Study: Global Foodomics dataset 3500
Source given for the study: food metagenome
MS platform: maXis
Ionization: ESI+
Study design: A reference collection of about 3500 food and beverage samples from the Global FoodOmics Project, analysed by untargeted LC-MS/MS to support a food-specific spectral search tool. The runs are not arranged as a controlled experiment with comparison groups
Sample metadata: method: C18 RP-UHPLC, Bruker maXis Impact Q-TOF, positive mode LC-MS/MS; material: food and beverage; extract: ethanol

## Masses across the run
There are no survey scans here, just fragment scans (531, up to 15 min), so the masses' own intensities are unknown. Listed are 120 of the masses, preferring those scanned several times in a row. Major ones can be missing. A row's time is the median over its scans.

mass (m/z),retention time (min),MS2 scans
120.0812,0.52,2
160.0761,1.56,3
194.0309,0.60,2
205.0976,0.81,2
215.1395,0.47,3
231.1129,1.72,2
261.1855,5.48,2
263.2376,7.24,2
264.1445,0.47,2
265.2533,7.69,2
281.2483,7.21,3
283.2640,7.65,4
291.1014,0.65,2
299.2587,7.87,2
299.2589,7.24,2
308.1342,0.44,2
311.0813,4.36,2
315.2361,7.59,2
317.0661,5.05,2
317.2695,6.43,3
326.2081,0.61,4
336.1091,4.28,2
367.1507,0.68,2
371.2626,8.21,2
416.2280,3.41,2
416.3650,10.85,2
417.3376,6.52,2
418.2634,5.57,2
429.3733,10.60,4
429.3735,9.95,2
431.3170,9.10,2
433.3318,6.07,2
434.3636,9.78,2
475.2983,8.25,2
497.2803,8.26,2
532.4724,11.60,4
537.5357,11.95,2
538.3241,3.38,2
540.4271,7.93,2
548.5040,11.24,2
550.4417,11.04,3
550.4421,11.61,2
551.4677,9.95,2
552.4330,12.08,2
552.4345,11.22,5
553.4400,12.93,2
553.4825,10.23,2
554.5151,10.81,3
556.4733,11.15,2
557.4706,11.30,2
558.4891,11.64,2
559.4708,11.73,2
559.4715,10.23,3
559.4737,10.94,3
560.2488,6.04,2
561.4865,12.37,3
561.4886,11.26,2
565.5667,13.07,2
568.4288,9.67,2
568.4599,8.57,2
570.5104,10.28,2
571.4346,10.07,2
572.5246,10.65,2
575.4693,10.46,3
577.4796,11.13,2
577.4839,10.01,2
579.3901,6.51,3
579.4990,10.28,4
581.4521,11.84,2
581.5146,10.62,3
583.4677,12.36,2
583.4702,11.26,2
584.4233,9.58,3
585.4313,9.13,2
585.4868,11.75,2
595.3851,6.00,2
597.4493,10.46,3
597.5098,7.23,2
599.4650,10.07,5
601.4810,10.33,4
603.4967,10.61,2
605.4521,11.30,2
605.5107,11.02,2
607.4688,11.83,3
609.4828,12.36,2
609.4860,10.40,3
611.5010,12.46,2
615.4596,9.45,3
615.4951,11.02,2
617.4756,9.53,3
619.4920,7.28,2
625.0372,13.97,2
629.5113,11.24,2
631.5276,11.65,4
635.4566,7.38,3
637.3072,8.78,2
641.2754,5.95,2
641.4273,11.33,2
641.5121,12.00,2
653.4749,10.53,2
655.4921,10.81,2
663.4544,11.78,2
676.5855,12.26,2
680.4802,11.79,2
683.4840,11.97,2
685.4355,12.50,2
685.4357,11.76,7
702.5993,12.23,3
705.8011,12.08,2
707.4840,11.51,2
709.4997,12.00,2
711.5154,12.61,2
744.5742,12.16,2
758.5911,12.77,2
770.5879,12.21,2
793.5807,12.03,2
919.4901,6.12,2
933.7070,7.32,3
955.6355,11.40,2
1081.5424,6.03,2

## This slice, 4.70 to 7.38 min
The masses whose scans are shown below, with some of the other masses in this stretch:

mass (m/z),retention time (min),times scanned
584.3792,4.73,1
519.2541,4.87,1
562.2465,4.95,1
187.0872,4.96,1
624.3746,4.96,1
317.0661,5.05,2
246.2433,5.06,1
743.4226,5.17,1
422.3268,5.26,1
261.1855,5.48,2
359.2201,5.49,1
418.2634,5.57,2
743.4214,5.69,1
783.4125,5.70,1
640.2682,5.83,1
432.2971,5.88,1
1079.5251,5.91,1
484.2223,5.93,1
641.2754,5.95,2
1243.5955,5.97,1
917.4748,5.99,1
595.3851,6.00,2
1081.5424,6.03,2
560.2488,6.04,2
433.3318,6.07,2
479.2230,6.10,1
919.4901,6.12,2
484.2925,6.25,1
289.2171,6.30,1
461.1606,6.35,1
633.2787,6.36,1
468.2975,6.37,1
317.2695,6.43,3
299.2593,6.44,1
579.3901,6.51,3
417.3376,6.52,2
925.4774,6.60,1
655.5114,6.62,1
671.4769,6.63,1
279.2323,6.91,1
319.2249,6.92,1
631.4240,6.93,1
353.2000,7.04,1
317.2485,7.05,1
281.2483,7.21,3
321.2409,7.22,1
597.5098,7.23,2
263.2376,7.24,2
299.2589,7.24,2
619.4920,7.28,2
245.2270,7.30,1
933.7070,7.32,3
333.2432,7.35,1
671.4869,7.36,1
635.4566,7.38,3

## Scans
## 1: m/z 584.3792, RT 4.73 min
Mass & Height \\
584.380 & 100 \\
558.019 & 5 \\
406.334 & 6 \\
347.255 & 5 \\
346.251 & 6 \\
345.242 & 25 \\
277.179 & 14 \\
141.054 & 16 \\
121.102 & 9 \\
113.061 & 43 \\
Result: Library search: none. No confident formula. Fragments with one fitting formula: 121.102 C9H13+, 113.061 C6H9O2+.

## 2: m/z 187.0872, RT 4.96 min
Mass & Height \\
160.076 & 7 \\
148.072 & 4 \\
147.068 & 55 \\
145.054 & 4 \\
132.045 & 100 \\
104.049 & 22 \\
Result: Ion C11H11N2O+, likely [M+H]+ of C11H10N2O; structure open. (p = 0.99).
Fragment ions:
  104.049 C7H6N+ (loss of C4H5NO)
  132.045 C8H6NO+ (loss of C3H5N)
  147.068 C9H9NO+•
  160.076 C10H10NO+ (loss of HCN)
Chance of each structure for C11H10N2O [M+H]+:
  2-(5-methoxy-1H-indol-3-yl)acetonitrile, COc1ccc2[nH]cc(CC#N)c2c1: 0.44
  COc1ccc2c(CC#N)c[nH]c2c1: 0.13
  Caulilexin C, COn1cc(CC#N)c2ccccc21: 0.04
  COc1cccc2[nH]cc(CC#N)c12: 0.04
  other: 0.35

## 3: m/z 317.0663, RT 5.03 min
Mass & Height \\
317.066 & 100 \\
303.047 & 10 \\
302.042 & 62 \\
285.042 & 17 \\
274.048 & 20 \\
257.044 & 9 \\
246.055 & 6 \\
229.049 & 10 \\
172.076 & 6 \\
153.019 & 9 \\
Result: [M+H]+ of Isorhamnetin (C16H12O7); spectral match. COc1cc(-c2oc3cc(O)cc(O)c3c(=O)c2O)ccc1O Ambiguous: Tamarixetin (COc1ccc(-c2oc3cc(O)cc(O)c3c(=O)c2O)cc1O) fits too.
Fragment ions:
  153.019 C7H5O4+
  274.048 C14H10O6+•
  317.066 C16H13O7+ (precursor)

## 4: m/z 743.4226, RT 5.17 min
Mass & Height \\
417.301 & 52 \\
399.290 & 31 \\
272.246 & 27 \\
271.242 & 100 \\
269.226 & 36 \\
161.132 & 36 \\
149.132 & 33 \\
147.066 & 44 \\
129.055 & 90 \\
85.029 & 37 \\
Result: Ion C38H63O14+, likely [M+H]+ of C38H62O14; structure open. (p = 0.77).
Fragment ions:
  85.029 C4H5O2+
  129.055 C6H9O3+
  147.066 C6H11O4+
  399.290 C26H39O3+
  417.301 C26H41O4+

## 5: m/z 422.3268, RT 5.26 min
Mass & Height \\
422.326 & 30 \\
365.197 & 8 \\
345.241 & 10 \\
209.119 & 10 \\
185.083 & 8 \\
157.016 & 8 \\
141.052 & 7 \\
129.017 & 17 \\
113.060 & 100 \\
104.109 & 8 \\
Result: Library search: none. Candidate ion formulas, none certain: C25H44NO4+ 0.28. Fragments with one fitting formula: 113.060 C6H9O2+.

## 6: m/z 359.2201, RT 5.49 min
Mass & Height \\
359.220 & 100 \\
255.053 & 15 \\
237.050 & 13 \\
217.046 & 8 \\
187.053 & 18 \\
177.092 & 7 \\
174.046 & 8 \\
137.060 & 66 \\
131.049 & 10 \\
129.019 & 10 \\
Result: Best ion formula, uncertain: C20H32NaO4+. (p = 0.66).
Fragment ions:
  129.019 C5H5O4+
  137.060 C8H9O2+
  177.092 C11H13O2+
  359.220 C20H32NaO4+ (precursor)

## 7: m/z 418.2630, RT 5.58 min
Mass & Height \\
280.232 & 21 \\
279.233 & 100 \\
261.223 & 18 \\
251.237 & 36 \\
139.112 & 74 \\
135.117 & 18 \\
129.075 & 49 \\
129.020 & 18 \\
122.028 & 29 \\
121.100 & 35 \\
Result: Ion C21H40NO5S+, likely [M+H]+ of C21H39NO5S; structure open. (p = 0.88).
Fragment ions:
  122.028 C3H8NO2S+
  129.020 C5H5O4+
  135.117 C10H15+
  139.112 C9H15O+
  251.237 C17H31O+
  261.223 C18H29O+
  279.233 C18H31O2+
Chance of each structure for C21H39NO5S [M+H]+:
  CCCCCCCCCCCCC=CC(SCC(N)C(=O)O)C(O)CC(=O)O: 0.14
  O=C(O)CCCCCCCCCCCCCCCCC(=O)NC(CS)C(=O)O (in silico): 0.08
  other: 0.78

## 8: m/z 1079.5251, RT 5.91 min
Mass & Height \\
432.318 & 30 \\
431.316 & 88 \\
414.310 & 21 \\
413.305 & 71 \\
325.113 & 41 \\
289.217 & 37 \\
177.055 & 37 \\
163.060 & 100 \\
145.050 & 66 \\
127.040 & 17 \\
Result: Ion formula C51H83O24+; adduct and structure open. (p = 0.93).
Fragment ions:
  127.040 C6H7O3+
  145.050 C6H9O4+
  163.060 C6H11O5+
  177.055 C10H9O3+
  289.217 C19H29O2+
  325.113 C12H21O10+
  413.305 C27H41O3+
  431.316 C27H43O4+

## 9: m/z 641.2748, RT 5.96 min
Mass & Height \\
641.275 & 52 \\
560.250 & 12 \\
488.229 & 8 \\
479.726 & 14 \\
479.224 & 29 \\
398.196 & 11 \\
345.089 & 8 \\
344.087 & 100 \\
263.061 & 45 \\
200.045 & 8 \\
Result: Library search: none. No confident formula. Losses from the precursor: C6H10O5 to 479.224.

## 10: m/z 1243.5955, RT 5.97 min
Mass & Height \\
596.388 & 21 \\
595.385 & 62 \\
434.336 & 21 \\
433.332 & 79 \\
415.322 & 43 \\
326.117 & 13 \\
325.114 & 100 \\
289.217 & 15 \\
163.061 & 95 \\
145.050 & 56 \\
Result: Ion C57H95O29+, likely [M+H]+ of C57H94O29; structure open. (p = 0.92).
Fragment ions:
  145.050 C6H9O4+
  163.061 C6H11O5+
  289.217 C19H29O2+
  325.114 C12H21O10+
  415.322 C27H43O3+
  433.332 C27H45O4+
Chance of each structure for C57H94O29 [M+H]+:
  CC1=C(CCC(C)COC2OC(CO)C(O)C(O)C2O)OC2CC3C4CCC5CC(OC6OC(CO)C(OC7OC(CO)C(O)C(OC8OC(CO)C(O)C(O)C8O)C7OC7OC(CO)C(O)C(O)C7O)C(O)C6O)C(O)CC5(C)C4CCC3(C)C12: 0.07
  CC1CCC2(OC1)OC1CC3C4CCC5CC(OC6OC(CO)C(O)C(OC7OC(CO)C(OC8OC(CO)C(O)C(OC9OC(CO)C(O)C(O)C9O)C8OC8OC(CO)C(O)C(O)C8O)C(O)C7O)C6O)C(O)CC5(C)C4CCC3(C)C1C2C: 0.06
  CC1CCC2(OC1)OC1CC3C4CCC5CC(OC6OC(CO)C(OC7OC(CO)C(O)C(OC8OC(CO)C(O)C(OC9OC(CO)C(O)C(O)C9O)C8O)C7OC7OC(CO)C(O)C(O)C7O)C(O)C6O)C(O)CC5(C)C4CCC3(C)C1C2C: 0.03
  other: 0.84

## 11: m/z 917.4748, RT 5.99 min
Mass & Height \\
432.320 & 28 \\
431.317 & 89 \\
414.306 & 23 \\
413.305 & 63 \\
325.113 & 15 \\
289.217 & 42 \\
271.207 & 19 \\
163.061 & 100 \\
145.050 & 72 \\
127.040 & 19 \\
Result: Ion formula C45H73O19+; adduct and structure open. (p = 0.98).
Fragment ions:
  127.040 C6H7O3+
  145.050 C6H9O4+
  163.061 C6H11O5+
  271.207 C19H27O+
  289.217 C19H29O2+
  413.305 C27H41O3+
  431.317 C27H43O4+
Chance of each structure for C45H72O19 [M+H]+:
  C=C1CCC2(OC1)OC1CC3C4CCC5CC(OC6OC(CO)C(OC7OC(CO)C(O)C(O)C7OC7OC(CO)C(O)C(O)C7O)C(O)C6O)C(O)CC5(C)C4CCC3(C)C1C2C: 0.08
  C=C(CCC1=C(C)C2C(CC3C4CCC5CC(OC6OC(CO)C(O)C(O)C6OC6OC(CO)C(O)C(O)C6O)C(O)CC5(C)C4CCC32C)O1)COC1OC(CO)C(O)C(O)C1O: 0.04
  other: 0.88

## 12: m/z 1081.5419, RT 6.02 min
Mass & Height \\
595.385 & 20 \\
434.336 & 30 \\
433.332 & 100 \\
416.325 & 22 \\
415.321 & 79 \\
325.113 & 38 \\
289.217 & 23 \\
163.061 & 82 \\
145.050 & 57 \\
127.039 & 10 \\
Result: Ion formula C51H85O24+; adduct and structure open. (p = 0.99). Class: Steroids and steroid derivatives.
Fragment ions:
  127.039 C6H7O3+
  145.050 C6H9O4+
  163.061 C6H11O5+
  289.217 C19H29O2+
  325.113 C12H21O10+
  415.321 C27H43O3+
  433.332 C27H45O4+
  595.385 C33H55O9+

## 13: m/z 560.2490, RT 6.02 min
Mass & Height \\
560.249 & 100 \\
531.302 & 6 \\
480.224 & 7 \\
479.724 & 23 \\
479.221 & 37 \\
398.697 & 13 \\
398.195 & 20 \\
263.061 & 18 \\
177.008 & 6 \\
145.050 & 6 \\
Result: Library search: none. No confident formula. Losses from the precursor: C6H10O5 to 398.195. Fragments with one fitting formula: 145.050 C6H9O4+.

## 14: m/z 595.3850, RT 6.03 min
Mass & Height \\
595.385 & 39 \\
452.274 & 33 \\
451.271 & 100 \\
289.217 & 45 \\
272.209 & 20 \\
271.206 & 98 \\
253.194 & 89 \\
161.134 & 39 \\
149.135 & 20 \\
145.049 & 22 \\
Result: Best ion formula, uncertain: C33H55O9+. The call may need more than this one scan. (p = 0.78).
Fragment ions:
  145.049 C6H9O4+
  161.134 C12H17+
  271.206 C19H27O+
  289.217 C19H29O2+
  451.271 C25H39O7+
  595.385 C33H55O9+ (precursor)

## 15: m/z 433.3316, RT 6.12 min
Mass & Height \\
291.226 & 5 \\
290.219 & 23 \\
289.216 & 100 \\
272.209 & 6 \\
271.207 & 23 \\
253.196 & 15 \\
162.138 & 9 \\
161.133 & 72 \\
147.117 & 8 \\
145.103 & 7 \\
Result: [M+H]+ of C27H44O4; probably Chlorogenin, CC1CCC2(OC1)OC1CC3C4CC(O)C5CC(O)CCC5(C)C4CCC3(C)C1C2C or a near isomer. (p = 0.86). Class: Prenol lipids.
Fragment ions:
  147.117 C11H15+
  161.133 C12H17+
  271.207 C19H27O+
  289.216 C19H29O2+

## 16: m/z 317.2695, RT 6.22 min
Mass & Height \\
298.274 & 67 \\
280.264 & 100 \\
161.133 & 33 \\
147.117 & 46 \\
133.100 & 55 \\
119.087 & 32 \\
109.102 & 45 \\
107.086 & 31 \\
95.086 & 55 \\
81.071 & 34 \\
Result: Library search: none. No confident formula. Fragments with one fitting formula: 109.102 C8H13+, 107.086 C8H11+, 95.086 C7H11+, 81.071 C6H9+.

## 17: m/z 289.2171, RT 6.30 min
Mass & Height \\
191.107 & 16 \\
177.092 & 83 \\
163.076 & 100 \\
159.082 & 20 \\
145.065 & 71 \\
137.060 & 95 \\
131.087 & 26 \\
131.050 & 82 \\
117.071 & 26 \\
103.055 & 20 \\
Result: Ion formula C19H29O2+; adduct and structure open. (p = 1.00).
Fragment ions:
  103.055 C8H7+
  117.071 C9H9+
  131.050 C9H7O+
  131.087 C10H11+
  137.060 C8H9O2+
  145.065 C10H9O+
  163.076 C10H11O2+
  177.092 C11H13O2+
  191.107 C12H15O2+ (loss of C7H14)

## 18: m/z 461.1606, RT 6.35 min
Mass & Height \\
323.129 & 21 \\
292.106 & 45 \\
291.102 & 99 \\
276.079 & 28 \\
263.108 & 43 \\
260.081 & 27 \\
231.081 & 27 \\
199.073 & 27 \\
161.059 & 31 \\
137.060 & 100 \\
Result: Ion C27H25O7+, likely [M+H]+ of C27H24O7; structure open. (p = 0.76).
Fragment ions:
  137.060 C8H9O2+
  231.081 C17H11O+
  263.108 C18H15O2+
  276.079 C18H12O3+•
  291.102 C19H15O3+
  323.129 C20H19O4+

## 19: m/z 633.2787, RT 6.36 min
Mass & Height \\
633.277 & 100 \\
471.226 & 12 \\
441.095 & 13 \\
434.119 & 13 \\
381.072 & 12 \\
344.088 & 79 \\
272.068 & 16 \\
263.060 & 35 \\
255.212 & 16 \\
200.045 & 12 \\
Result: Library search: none. No confident formula. Losses from the precursor: C6H10O5 to 471.226.

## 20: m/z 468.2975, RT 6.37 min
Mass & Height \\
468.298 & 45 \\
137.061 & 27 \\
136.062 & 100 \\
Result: Best ion formula, uncertain: C26H38N5O3+. (p = 0.76).
Fragment ions:
  136.062 C5H6N5+
  137.061 C8H9O2+
  468.298 C26H38N5O3+ (precursor)

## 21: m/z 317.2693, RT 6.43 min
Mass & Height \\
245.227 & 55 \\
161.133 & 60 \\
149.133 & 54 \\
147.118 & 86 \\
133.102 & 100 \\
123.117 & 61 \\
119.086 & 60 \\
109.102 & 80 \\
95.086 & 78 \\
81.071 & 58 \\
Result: Ion C18H37O4+, likely [M+H]+ of C18H36O4; structure open. (p = 0.99). Class: Fatty Acyls.
Fragment ions:
  81.071 C6H9+
  95.086 C7H11+
  109.102 C8H13+
  119.086 C9H11+
  123.117 C9H15+
  133.102 C10H13+
  147.118 C11H15+
  149.133 C11H17+
  161.133 C12H17+
  245.227 C18H29+

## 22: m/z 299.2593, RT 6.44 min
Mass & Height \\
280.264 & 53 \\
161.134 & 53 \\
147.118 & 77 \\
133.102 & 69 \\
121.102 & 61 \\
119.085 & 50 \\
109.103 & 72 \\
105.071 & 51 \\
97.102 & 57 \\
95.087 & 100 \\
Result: Appears at about the same time as scan 21, and the two masses fit one molecule, C18H36O4, as [M+H]+ there and [M+H-H2O]+ here. From this scan alone: A weak lead: FA 18:1;O, C18H34O3, [M+H]+. (p = 0.50).
Fragment ions:
  95.087 C7H11+
  97.102 C7H13+
  105.071 C8H9+
  119.085 C9H11+
  121.102 C9H13+
  133.102 C10H13+
  147.118 C11H15+
  161.134 C12H17+

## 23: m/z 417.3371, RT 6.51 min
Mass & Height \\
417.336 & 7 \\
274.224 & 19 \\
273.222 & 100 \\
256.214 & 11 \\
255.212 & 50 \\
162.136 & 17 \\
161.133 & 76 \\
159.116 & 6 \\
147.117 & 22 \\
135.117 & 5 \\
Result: C27H44O3, [M+H]+: Tigogenin or an isomer (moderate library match). CC1CCC2(OC1)OC1CC3C4CCC5CC(O)CCC5(C)C4CCC3(C)C1C2C.
Fragment ions:
  135.117 C10H15+
  147.117 C11H15+
  161.133 C12H17+
  255.212 C19H27+
  273.222 C19H29O+
  417.336 C27H45O3+ (precursor)

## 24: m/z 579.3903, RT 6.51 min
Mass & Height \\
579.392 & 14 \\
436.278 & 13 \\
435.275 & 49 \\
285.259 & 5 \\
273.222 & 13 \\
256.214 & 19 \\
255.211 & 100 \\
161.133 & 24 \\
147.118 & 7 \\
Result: Formula C33H54O8, ion [M+H]+. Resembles Timosaponin a1 (CC12CCC(OC3OC(CO)C(O)C(O)C3O)CC1CCC1C2CCC2(C)C1CC1OC3(CCC(C)CO3)C(C)C12) but not peak for peak; possibly an isomer.
Fragment ions:
  147.118 C11H15+
  161.133 C12H17+
  255.211 C19H27+
  273.222 C19H29O+
  285.259 C21H33+
  435.275 C25H39O6+
  579.392 C33H55O8+ (precursor)

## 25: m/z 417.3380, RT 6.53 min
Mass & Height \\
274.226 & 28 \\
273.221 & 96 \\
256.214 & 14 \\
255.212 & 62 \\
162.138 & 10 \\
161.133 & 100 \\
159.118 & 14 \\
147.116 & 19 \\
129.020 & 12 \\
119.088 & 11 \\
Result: Ion formula C27H45O3+; adduct and structure open. Possibly formed in the source.

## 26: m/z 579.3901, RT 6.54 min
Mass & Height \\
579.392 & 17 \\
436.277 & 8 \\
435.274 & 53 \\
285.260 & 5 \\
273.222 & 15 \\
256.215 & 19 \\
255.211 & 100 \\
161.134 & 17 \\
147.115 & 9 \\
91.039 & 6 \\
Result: [M+H]+ of C33H54O8; probably Timosaponin a1, CC1CCC2(OC1)OC1CC3C4CCC5CC(OC6OC(CO)C(O)C(O)C6O)CCC5(C)C4CCC3(C)C1C2C or a near isomer. (p = 0.84).
Fragment ions:
  91.039 C3H7O3+
  255.211 C19H27+
  273.222 C19H29O+
  579.392 C33H55O8+ (precursor)
Chance of each structure for C33H54O8 [M+H]+:
  Timosaponin a1, CC1CCC2(OC1)OC1CC3C4CCC5CC(OC6OC(CO)C(O)C(O)C6O)CCC5(C)C4CCC3(C)C1C2C: 0.23
  CC1CCC2(OC1)OC1CC3C4CCC5CC(OC(O)C(O)=C(O)C(O)CCO)CCC5(C)C4CCC3(C)C1C2C: 0.04
  other: 0.73

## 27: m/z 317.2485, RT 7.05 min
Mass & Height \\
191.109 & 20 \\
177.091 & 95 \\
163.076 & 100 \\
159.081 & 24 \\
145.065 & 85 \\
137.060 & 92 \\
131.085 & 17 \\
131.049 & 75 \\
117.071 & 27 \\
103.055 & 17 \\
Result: Ion formula C21H33O2+; adduct and structure open. (p = 1.00).
Fragment ions:
  103.055 C8H7+
  117.071 C9H9+
  131.049 C9H7O+
  131.085 C10H11+
  137.060 C8H9O2+
  145.065 C10H9O+
  159.081 C11H11O+
  163.076 C10H11O2+
  177.091 C11H13O2+
Chance of each structure:
  CCCCCCCCCC=CC(O)CCc1ccc(O)c(OC)c1 as [M+H-H2O]+ (in silico): 0.06
  1-(4-hydroxy-3-methoxyphenyl)tetradecane-3,5-diol, CCCCCCCCCC(O)CC(O)CCc1ccc(O)c(OC)c1 as [M+H-2H2O]+: 0.05
  other: 0.89

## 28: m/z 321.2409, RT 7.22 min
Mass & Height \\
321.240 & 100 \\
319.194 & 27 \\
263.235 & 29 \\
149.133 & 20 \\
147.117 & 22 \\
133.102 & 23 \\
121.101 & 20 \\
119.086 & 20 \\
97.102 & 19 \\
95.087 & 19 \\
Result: Best ion formula, uncertain: C18H34NaO3+. (p = 0.66).
Fragment ions:
  97.102 C7H13+
  119.086 C9H11+
  121.101 C9H13+
  133.102 C10H13+
  147.117 C11H15+
  149.133 C11H17+
  263.235 C16H32NaO+ (loss of C2H2O2)
  321.240 C18H34NaO3+ (precursor)
Chance of each structure for C18H34O3 [M+Na]+:
  rosaprostol, CCCCCCC1CCC(O)C1CCCCCCC(=O)O: 0.47
  other: 0.53

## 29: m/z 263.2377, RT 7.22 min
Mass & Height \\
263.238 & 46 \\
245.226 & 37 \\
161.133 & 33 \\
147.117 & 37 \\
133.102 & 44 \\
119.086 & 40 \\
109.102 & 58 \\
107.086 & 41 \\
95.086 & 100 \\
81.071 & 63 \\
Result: Ion formula C18H31O+; adduct and structure open. (p = 1.00). Class: Fatty Acyls.
Fragment ions:
  81.071 C6H9+
  95.086 C7H11+
  107.086 C8H11+
  109.102 C8H13+
  119.086 C9H11+
  133.102 C10H13+
  147.117 C11H15+
  161.133 C12H17+
  263.238 C18H31O+ (precursor)

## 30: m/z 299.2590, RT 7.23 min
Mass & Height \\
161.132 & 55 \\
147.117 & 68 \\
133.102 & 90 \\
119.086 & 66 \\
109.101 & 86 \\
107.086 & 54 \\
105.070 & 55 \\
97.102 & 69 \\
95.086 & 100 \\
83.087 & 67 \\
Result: A weak lead: FA 16:1;O ethyl ester, C18H34O3, [M+H]+. (p = 0.56).
Fragment ions:
  95.086 C7H11+
  97.102 C7H13+
  105.070 C8H9+
  107.086 C8H11+
  109.101 C8H13+
  119.086 C9H11+
  133.102 C10H13+
  147.117 C11H15+
  161.132 C12H17+

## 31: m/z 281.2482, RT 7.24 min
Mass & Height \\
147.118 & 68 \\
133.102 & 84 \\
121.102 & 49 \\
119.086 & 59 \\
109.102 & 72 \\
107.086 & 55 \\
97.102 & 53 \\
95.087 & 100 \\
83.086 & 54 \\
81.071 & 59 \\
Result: Appears at about the same time as scan 30, and together they fit one molecule, C18H34O3, as [M+H]+ there and [M+H-H2O]+ here. That would make the ion C18H33O2+.
Fragment ions:
  81.071 C6H9+
  83.086 C6H11+
  95.087 C7H11+
  97.102 C7H13+
  107.086 C8H11+
  109.102 C8H13+
  119.086 C9H11+
  121.102 C9H13+
  133.102 C10H13+
  147.118 C11H15+

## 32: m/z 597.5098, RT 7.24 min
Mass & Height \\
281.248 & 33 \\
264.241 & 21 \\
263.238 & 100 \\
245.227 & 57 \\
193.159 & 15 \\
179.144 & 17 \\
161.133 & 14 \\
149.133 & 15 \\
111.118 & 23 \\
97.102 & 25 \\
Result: Ion formula C36H69O6+; adduct and structure open. (p = 0.99). Class: Fatty Acyls.
Fragment ions:
  97.102 C7H13+
  111.118 C8H15+
  149.133 C11H17+
  161.133 C12H17+
  179.144 C12H19O+
  193.159 C13H21O+
  245.227 C18H29+
  263.238 C18H31O+
  281.248 C18H33O2+

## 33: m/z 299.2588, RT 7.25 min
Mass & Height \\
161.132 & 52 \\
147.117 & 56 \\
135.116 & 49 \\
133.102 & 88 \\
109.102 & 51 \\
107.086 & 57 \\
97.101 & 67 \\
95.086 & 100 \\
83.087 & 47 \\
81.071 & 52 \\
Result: A weak lead: FA 16:1;O ethyl ester, C18H34O3, [M+H]+. (p = 0.56).
Fragment ions:
  95.086 C7H11+
  97.101 C7H13+
  107.086 C8H11+
  109.102 C8H13+
  133.102 C10H13+
  147.117 C11H15+
  161.132 C12H17+

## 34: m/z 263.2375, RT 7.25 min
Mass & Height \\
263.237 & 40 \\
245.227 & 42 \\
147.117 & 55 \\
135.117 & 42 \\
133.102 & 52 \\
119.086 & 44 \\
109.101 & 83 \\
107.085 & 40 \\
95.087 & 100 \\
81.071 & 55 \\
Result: Comes out with scan 30, and together they fit one molecule, C18H34O3, as [M+H]+ there and [M+H-2H2O]+ here. That would make the ion C18H31O+.
Fragment ions:
  81.071 C6H9+
  107.085 C8H11+
  109.101 C8H13+
  119.086 C9H11+
  133.102 C10H13+
  135.117 C10H15+
  147.117 C11H15+
  245.227 C18H29+ (loss of H2O)
  263.237 C18H31O+ (precursor)

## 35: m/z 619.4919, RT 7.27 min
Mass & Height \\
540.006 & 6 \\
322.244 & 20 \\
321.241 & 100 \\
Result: Comes out with scan 30, and the two masses fit one molecule, C18H34O3, as [M+H]+ there and [2M+Na]+ here. So this ion is probably C36H68NaO6+.
Fragment ions:
  321.241 C18H34NaO3+

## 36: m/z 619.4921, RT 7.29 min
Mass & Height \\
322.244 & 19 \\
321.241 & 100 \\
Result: Comes out with scan 30, and the two masses fit one molecule, C18H34O3, as [M+H]+ there and [2M+Na]+ here. That would make the ion C36H68NaO6+.
Fragment ions:
  321.241 C18H34NaO3+

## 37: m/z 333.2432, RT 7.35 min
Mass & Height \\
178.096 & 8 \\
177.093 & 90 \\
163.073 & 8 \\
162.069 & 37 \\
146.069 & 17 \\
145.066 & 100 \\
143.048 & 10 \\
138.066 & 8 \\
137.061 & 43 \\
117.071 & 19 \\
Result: Best ion formula, uncertain: C21H33O3+. This ion alone may not settle the call. (p = 0.69).
Fragment ions:
  117.071 C9H9+
  137.061 C8H9O2+
  145.066 C10H9O+

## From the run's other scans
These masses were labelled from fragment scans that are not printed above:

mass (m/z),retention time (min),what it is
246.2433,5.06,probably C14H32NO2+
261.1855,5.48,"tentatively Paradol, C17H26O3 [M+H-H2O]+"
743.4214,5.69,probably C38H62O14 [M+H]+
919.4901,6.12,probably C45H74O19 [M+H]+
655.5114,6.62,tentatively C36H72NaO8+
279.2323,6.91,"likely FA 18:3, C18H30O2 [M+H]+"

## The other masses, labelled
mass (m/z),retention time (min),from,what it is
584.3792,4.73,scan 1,unassigned
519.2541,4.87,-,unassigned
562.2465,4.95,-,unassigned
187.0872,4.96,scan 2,probably C11H10N2O [M+H]+
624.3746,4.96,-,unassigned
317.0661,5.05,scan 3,"putatively Isorhamnetin or an isomer, C16H12O7 [M+H]+"
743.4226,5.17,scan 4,probably C38H62O14 [M+H]+
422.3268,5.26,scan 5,unassigned
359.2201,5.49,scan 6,tentatively C20H32NaO4+
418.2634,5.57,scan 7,probably C21H39NO5S [M+H]+
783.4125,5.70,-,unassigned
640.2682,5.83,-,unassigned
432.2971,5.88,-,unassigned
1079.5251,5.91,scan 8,C51H83O24+
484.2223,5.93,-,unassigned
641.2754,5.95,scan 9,unassigned
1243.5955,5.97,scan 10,probably C57H94O29 [M+H]+
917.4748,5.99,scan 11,C45H73O19+
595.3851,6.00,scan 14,tentatively C33H55O9+
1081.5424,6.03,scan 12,C51H85O24+
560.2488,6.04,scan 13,unassigned
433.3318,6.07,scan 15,"likely Chlorogenin or an isomer, C27H44O4 [M+H]+"
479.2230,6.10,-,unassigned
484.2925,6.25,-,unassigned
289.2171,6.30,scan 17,C19H29O2+
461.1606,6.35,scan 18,probably C27H24O7 [M+H]+
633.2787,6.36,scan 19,unassigned
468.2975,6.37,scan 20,tentatively C26H38N5O3+
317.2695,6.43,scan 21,probably C18H36O4 [M+H]+
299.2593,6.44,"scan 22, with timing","tentatively FA 18:1;O, C18H34O3 [M+H]+, though it may just be [M+H-H2O]+ of the molecule that gives 317.2695 (C18H36O4)"
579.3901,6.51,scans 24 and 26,"likely Timosaponin a1 or an isomer, C33H54O8 [M+H]+"
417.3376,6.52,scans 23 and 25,"tentatively Tigogenin or an isomer, C27H44O3 [M+H]+"
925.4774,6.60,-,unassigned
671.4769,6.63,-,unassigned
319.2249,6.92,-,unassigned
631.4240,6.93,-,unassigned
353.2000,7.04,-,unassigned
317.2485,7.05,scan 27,C21H33O2+
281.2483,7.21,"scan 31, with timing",probably [M+H-H2O]+ of the molecule that gives 299.2589 (tentatively FA 16:1;O ethyl ester)
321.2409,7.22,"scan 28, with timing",probably [M+Na]+ of the molecule that gives 299.2589 (tentatively FA 16:1;O ethyl ester)
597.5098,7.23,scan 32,C36H69O6+
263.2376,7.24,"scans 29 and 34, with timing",probably [M+H-2H2O]+ of the molecule that gives 299.2589 (tentatively FA 16:1;O ethyl ester)
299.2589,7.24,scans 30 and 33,"tentatively FA 16:1;O ethyl ester, C18H34O3 [M+H]+"
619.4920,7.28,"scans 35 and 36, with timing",probably [2M+Na]+ of the molecule that gives 299.2589 (tentatively FA 16:1;O ethyl ester)
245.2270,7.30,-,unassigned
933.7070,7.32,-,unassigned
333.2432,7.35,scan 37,tentatively C21H33O3+
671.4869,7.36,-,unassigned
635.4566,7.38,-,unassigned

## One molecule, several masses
- At 7.24 min, 5 masses probably come from one molecule, tentatively FA 16:1;O ethyl ester (C18H34O3): 299.2589 [M+H]+, 321.2409 [M+Na]+, 281.2483 [M+H-H2O]+, 263.2376 [M+H-2H2O]+ and 619.4920 [2M+Na]+.